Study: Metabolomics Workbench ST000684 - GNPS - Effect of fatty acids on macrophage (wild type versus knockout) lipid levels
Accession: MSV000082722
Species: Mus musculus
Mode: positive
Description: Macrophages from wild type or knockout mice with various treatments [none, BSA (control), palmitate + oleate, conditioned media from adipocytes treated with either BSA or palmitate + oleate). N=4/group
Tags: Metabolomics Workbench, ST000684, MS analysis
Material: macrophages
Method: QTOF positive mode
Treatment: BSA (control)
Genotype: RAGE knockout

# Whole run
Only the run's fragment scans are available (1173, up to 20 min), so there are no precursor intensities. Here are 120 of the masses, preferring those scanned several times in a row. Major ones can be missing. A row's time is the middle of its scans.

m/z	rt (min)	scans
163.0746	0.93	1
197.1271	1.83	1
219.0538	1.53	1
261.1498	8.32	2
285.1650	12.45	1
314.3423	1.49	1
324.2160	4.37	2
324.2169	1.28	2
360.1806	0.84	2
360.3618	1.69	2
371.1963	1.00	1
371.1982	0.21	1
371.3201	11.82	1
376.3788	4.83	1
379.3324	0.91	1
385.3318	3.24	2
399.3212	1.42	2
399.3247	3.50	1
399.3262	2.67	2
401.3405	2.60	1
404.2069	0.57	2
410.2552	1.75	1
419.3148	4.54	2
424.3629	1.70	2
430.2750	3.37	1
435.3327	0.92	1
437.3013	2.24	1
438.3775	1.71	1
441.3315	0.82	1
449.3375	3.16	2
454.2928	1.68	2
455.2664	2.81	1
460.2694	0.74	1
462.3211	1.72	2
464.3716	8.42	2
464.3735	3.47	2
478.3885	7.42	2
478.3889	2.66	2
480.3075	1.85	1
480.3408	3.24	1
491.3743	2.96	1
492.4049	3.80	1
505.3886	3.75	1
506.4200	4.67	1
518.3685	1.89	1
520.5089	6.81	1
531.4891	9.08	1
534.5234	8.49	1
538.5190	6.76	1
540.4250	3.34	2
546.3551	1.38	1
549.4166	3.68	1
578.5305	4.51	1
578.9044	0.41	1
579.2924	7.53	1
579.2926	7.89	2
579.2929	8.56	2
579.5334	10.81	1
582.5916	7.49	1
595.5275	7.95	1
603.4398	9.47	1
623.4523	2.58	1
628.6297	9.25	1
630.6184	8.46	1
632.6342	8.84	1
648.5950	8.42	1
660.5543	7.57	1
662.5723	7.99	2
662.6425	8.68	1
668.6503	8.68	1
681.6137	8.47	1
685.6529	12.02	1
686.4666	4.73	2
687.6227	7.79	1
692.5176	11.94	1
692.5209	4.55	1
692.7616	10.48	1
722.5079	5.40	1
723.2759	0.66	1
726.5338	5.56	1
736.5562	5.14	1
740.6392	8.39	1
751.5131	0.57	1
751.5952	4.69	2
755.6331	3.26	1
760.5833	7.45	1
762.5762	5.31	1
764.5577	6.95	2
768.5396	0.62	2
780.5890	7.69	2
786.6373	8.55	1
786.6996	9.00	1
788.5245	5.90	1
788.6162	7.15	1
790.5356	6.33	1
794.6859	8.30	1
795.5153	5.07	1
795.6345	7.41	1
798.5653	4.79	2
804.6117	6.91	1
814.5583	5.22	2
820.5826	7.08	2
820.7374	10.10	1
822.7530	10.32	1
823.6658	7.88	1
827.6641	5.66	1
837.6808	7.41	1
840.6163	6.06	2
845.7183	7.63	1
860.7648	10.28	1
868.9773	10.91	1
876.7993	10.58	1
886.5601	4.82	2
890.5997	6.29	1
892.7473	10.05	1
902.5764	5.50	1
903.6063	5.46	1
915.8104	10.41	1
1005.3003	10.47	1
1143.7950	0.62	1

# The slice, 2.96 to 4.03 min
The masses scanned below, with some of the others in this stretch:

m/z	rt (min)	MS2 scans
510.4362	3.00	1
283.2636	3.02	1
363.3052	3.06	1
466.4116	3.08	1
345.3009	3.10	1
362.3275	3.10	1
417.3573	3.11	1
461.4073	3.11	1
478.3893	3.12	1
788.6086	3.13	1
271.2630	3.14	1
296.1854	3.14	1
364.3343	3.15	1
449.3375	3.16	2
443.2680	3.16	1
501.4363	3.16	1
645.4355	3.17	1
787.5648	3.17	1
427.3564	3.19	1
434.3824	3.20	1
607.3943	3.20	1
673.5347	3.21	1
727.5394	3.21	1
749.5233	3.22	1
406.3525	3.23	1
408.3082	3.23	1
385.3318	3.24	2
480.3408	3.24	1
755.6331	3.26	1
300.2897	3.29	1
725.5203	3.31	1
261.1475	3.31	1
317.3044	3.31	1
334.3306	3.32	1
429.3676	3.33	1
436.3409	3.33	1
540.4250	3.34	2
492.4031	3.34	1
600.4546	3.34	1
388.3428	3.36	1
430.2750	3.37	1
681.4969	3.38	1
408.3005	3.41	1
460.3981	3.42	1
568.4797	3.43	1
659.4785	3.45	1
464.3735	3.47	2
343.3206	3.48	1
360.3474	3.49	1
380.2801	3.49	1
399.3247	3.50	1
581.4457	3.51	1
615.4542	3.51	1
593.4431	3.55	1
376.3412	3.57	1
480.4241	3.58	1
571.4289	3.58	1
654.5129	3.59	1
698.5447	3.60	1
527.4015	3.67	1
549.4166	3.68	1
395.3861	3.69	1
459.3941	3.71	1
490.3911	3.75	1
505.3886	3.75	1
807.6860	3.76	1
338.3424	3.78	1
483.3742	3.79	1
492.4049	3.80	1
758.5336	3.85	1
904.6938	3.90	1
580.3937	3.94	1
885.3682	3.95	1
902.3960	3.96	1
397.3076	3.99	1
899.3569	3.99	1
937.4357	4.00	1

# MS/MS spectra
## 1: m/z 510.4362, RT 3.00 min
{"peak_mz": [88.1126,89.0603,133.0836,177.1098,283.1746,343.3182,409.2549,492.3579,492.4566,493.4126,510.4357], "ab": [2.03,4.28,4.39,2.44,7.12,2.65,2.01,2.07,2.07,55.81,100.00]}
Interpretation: Best ion formula, uncertain: C27H60NO7+. The call may need more than this one scan.

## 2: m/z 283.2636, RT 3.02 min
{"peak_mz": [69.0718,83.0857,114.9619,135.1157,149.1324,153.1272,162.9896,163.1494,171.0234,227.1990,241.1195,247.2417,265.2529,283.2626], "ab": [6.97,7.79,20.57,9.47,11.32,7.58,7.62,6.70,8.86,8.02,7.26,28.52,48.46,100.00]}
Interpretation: Fragments: 265.2529 C18H33O+, 247.2417 C18H31+. Ion formula C18H35O2+; adduct and structure open.

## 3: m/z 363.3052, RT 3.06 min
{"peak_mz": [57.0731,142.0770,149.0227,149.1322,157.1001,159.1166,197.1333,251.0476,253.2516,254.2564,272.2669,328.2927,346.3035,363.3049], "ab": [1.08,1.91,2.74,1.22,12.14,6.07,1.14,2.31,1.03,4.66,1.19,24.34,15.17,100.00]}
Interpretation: By mass alone: 159.1166 C12H15+, 149.1322 C11H17+.

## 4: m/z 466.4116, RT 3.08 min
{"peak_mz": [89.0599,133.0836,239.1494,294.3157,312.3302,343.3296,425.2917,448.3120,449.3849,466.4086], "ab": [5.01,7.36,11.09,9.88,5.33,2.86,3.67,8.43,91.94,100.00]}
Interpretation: Losses from the precursor: NH3 to 449.3849. Assigned ions: 449.3849 C25H53O6+, 239.1494 C10H23O6+. Tentatively CCCCCCCCCCCCCCCOCCOCCOCCOCCOCCO or a related isomer (C25H52O6, [M+NH4]+).

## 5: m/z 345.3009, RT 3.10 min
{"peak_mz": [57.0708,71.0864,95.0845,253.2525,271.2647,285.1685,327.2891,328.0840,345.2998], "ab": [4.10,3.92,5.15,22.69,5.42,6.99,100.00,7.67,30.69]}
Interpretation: Ion formula C20H41O4+; adduct and structure open. Class: Glycerolipids.

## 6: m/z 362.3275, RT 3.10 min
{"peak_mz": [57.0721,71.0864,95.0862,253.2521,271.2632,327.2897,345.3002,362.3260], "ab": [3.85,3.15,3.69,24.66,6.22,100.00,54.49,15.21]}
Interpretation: Losses from the precursor: NH3 to 345.3002, H2O + NH3 to 327.2897. Peaks explained: 345.3002 C20H41O4+, 327.2897 C20H39O3+, 271.2632 C17H35O2+, 253.2521 C17H33O+. Probably MG 17:0, C20H40O4, as [M+NH4]+.

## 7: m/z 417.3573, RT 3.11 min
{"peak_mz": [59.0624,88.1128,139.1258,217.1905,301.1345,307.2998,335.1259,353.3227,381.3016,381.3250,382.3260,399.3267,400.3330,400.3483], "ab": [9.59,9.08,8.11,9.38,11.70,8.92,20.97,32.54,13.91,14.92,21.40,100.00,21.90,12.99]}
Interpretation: By mass alone: 88.1128 C5H14N+.

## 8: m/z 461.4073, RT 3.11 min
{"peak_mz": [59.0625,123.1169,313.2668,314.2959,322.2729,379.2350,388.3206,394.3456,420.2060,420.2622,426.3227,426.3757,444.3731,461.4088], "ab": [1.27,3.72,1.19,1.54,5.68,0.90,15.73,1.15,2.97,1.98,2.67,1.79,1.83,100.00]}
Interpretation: By mass alone: 123.1169 C9H15+. Formula candidates: C29H53N2O2+, score 0.12.

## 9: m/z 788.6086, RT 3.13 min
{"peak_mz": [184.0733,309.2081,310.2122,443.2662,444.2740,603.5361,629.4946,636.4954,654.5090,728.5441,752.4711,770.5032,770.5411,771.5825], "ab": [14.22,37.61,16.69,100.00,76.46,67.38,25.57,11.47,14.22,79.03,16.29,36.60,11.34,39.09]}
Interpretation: Losses from the precursor: NH3 to 771.5825.

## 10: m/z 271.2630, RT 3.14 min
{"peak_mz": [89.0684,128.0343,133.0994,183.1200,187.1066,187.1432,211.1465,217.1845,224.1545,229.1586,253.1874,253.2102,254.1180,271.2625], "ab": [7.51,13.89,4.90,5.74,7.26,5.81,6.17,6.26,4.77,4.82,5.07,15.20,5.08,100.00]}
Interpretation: Best ion formula, uncertain: C17H35O2+.

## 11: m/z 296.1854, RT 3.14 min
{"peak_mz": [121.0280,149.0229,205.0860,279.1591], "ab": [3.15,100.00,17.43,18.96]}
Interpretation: Losses from the precursor: NH3 to 279.1591. Fragments: 279.1591 C16H23O4+, 149.0229 C8H5O3+. Likely Dibutyl phthalate, CCCCOC(=O)c1ccccc1C(=O)OCCCC or a close isomer (C16H22O4, [M+NH4]+). Class: Benzene and substituted derivatives.
Candidates for C16H22O4 [M+NH4]+, with the chance of each:
Dibutyl phthalate, CCCCOC(=O)c1ccccc1C(=O)OCCCC, p=45%
Diisobutyl phthalate, CC(C)COC(=O)c1ccccc1C(=O)OCC(C)C, p=3%
not listed, p=52%

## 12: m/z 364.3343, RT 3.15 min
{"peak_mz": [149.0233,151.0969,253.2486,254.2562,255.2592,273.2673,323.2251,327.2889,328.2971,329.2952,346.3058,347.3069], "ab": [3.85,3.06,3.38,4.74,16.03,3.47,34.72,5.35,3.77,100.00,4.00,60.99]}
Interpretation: Losses from the precursor: NH3 to 347.3069, H2O + NH3 to 329.2952.

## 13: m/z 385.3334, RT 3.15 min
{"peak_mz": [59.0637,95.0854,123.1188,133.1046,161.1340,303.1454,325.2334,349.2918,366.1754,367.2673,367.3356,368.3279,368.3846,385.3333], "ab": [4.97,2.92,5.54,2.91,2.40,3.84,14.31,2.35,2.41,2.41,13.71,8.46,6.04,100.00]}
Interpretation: By mass alone: 95.0854 C7H11+.

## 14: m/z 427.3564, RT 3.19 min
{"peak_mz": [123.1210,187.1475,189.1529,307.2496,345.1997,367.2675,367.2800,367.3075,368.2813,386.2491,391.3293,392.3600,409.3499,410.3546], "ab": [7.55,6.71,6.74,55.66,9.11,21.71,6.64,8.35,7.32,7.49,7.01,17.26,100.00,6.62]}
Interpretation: Ion formula C29H47O2+; adduct and structure open.

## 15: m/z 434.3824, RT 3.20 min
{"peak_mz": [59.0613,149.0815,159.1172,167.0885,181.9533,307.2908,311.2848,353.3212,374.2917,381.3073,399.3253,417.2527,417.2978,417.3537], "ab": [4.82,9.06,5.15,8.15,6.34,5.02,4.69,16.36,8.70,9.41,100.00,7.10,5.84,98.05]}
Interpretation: Losses from the precursor: NH3 to 417.3537. By mass alone: 159.1172 C12H15+.

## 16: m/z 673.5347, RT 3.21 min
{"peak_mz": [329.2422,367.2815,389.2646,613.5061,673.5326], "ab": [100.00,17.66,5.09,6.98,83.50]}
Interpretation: Formula candidates: C37H73N2O8+, score 0.13.

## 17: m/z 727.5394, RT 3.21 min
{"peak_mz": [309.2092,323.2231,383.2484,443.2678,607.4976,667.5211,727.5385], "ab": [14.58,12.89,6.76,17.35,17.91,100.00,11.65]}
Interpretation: Losses from the precursor: C2H4O2 to 667.5211. Formula candidates: C40H76N2O7P+, score 0.16.

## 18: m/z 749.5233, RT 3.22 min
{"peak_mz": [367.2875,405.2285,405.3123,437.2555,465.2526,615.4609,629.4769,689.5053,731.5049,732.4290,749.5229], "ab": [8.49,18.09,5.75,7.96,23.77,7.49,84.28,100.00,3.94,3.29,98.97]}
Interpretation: Formula candidates: C42H74N2O7P+, score 0.10.

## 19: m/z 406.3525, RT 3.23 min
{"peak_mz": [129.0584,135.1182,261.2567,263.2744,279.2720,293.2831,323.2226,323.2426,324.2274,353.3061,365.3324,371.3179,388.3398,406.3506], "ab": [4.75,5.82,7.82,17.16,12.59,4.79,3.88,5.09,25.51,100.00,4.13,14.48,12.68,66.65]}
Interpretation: Losses from the precursor: H2O to 388.3398. Formula candidates: C22H48NO5+, score 0.88. Under C22H48NO5+: assigned ions: 388.3398 C22H46NO4+, 353.3061 C22H41O3+, 293.2831 C20H37O+, 263.2744 C19H35+, 261.2567 C19H33+.

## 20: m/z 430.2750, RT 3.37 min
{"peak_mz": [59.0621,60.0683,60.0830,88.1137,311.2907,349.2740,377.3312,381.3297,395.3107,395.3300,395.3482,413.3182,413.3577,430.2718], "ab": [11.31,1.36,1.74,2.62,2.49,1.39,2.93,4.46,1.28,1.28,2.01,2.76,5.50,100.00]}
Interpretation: Best ion formula, uncertain: C24H41NNaO2S+. Another ion of the same compound would help confirm this.

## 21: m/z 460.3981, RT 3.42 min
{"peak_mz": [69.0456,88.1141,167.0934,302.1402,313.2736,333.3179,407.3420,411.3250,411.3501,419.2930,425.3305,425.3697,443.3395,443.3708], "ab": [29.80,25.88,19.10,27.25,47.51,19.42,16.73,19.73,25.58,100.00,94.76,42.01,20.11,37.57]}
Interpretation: Losses from the precursor: NH3 to 443.3708. By mass alone: 69.0456 C3H5N2+.

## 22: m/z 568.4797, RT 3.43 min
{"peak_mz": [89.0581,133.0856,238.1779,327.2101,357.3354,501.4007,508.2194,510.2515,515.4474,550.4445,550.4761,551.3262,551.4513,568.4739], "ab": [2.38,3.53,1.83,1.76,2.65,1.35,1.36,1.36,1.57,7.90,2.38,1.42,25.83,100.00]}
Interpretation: Losses from the precursor: NH3 to 551.4513. Best ion formula, uncertain: C30H66NO8+. The call may need more than this one scan.
Candidates for C30H62O8 [M+NH4]+, with the chance of each:
CCCCCCCCCCCCCCCCOCCOCCOCCOCCOCCOCCOCCO, p=21%
not listed, p=79%

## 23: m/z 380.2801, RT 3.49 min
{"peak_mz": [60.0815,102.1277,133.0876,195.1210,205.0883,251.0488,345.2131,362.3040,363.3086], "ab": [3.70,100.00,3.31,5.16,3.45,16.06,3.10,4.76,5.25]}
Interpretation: By mass alone: 102.1277 C6H16N+. Formula candidates: C22H38NO4+, score 0.44.

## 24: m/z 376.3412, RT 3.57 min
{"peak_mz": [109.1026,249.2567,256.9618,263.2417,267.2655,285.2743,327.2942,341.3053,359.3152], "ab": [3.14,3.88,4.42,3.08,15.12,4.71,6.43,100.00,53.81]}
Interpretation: Losses from the precursor: NH3 to 359.3152, H2O + NH3 to 341.3053. Best ion formula, uncertain: C21H46NO4+. Another ion of the same compound would help confirm this.

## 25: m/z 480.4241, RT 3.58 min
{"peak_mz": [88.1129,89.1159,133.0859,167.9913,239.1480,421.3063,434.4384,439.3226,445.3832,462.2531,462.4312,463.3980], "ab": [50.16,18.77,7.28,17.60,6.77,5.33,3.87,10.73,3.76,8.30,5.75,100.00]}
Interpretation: Losses from the precursor: NH3 to 463.3980. Assigned ions: 463.3980 C26H55O6+, 239.1480 C10H23O6+. Best ion formula, uncertain: C26H58NO6+.

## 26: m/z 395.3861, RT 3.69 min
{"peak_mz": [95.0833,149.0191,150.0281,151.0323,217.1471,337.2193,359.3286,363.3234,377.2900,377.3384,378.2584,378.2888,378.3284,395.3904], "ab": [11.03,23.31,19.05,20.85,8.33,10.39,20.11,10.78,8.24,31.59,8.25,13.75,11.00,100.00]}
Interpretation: Unknown.

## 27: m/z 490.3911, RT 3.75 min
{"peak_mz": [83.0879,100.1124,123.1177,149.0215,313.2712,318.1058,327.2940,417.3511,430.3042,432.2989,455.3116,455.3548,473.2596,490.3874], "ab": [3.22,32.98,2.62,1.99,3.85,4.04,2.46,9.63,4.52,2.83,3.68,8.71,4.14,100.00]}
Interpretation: Losses from the precursor: H2O + NH3 to 455.3548. By mass alone: 123.1177 C9H15+, 100.1124 C6H14N+.

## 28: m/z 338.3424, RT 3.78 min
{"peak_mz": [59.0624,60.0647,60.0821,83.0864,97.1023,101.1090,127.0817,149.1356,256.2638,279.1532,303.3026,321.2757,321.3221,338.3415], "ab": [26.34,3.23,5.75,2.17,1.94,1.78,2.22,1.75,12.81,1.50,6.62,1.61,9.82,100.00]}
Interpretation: Peaks explained: 303.3026 C22H39+, 256.2638 C16H34NO+. Ion formula C22H44NO+; adduct and structure open.

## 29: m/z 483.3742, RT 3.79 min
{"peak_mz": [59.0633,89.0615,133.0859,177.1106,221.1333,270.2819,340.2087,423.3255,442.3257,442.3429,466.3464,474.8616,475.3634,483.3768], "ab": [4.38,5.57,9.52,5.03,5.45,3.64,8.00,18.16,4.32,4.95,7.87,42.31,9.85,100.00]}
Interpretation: Losses from the precursor: NH3 to 466.3464.

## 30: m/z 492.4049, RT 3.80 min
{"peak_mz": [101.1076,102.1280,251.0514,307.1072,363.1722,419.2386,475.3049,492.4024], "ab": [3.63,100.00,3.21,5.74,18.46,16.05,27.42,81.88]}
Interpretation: By mass alone: 102.1280 C6H16N+. Formula candidates: C30H54NO4+, score 0.35.

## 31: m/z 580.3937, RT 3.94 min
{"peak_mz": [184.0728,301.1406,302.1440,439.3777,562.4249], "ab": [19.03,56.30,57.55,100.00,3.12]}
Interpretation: Fragment formulas: 439.3777 C27H51O4+, 301.1406 C11H26O7P+, 184.0728 C5H15NO4P+. Best ion formula, uncertain: C29H59NO8P+.

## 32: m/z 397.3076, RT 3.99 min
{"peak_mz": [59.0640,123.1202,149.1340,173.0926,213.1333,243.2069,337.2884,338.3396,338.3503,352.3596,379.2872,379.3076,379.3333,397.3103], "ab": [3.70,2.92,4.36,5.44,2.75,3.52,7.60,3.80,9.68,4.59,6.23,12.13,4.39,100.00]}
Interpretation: Unknown.

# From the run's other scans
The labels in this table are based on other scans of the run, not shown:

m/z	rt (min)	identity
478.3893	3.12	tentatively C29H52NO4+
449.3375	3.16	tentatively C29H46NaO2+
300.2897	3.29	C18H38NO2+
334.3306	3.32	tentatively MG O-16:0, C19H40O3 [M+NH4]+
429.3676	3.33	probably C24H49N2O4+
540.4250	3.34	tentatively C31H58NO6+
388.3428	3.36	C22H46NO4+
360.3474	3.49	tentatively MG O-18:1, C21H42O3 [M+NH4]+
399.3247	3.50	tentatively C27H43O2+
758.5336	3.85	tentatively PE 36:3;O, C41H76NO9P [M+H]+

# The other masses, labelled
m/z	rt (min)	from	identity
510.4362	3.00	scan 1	tentatively C27H60NO7+, in a PEG-type series, so probably a contaminant
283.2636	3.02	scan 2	C18H35O2+
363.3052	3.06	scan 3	not assigned
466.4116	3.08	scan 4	tentatively CCCCCCCCCCCCCCCOCCOCCOCCOCCOCCO or an isomer, C25H52O6 [M+NH4]+, usually a lab contaminant
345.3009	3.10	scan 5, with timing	probably [M+H]+ of the molecule that gives 362.3275 (likely MG 17:0)
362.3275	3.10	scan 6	likely MG 17:0, C20H40O4 [M+NH4]+
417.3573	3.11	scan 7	not assigned
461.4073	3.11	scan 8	not assigned
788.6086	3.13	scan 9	not assigned
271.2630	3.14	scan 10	tentatively C17H35O2+
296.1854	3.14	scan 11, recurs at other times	likely Dibutyl phthalate or an isomer, C16H22O4 [M+NH4]+, usually a lab contaminant (perhaps background, or a peak's tail)
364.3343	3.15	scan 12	not assigned
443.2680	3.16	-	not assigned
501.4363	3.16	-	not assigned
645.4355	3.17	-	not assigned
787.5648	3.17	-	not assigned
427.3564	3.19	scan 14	probably C29H47O2+
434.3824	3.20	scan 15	not assigned
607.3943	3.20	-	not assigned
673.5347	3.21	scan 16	not assigned
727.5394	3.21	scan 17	not assigned
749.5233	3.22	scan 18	not assigned
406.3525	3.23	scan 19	not assigned
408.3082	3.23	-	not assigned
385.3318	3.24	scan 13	not assigned
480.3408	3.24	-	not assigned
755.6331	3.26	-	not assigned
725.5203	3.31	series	likely a PEG-type polymer or detergent, one of a series 44.026 Da apart in neutral mass
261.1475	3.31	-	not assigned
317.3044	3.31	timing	probably [M+H]+ of the molecule that gives 334.3306 (tentatively MG O-16:0)
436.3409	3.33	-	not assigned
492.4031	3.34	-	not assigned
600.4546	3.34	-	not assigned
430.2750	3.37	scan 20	tentatively C24H41NNaO2S+
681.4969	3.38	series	likely a PEG-type polymer or detergent, one of a series 44.026 Da apart in neutral mass
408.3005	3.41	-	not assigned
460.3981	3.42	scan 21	not assigned
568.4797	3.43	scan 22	tentatively C30H66NO8+
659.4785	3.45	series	likely a PEG-type polymer or detergent, one of a series 44.026 Da apart in neutral mass
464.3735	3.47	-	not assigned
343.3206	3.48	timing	probably [M+H]+ of the molecule that gives 360.3474 (tentatively MG O-18:1)
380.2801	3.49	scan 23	not assigned
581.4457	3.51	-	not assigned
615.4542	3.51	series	likely a PEG-type polymer or detergent, one of a series 44.026 Da apart in neutral mass
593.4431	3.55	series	likely a PEG-type polymer or detergent, one of a series 44.026 Da apart in neutral mass
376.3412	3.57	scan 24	tentatively C21H46NO4+
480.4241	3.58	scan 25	tentatively C26H58NO6+
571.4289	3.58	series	likely a PEG-type polymer or detergent, one of a series 44.026 Da apart in neutral mass
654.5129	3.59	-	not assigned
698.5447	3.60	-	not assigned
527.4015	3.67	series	likely a PEG-type polymer or detergent, one of a series 44.026 Da apart in neutral mass
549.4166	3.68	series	likely a PEG-type polymer or detergent, one of a series 44.026 Da apart in neutral mass
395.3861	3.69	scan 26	not assigned
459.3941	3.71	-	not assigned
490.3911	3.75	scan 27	not assigned
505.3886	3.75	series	likely a PEG-type polymer or detergent, one of a series 44.026 Da apart in neutral mass
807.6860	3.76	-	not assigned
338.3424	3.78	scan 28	probably C22H44NO+
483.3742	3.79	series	likely a PEG-type polymer or detergent, one of a series 44.026 Da apart in neutral mass
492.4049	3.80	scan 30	not assigned
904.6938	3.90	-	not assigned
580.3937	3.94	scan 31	tentatively C29H59NO8P+
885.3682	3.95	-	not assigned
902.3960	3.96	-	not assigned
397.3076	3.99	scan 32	not assigned
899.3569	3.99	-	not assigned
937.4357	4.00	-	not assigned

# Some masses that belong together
- At 3.10 min, 2 masses probably come from one molecule, likely MG 17:0 (C20H40O4): 362.3275 [M+NH4]+ and 345.3009 [M+H]+.
- At 3.32 min, 2 masses probably come from one molecule, tentatively MG O-16:0 (C19H40O3): 334.3306 [M+NH4]+ and 317.3044 [M+H]+.
- At 3.49 min, 2 masses probably come from one molecule, tentatively MG O-18:1 (C21H42O3): 360.3474 [M+NH4]+ and 343.3206 [M+H]+.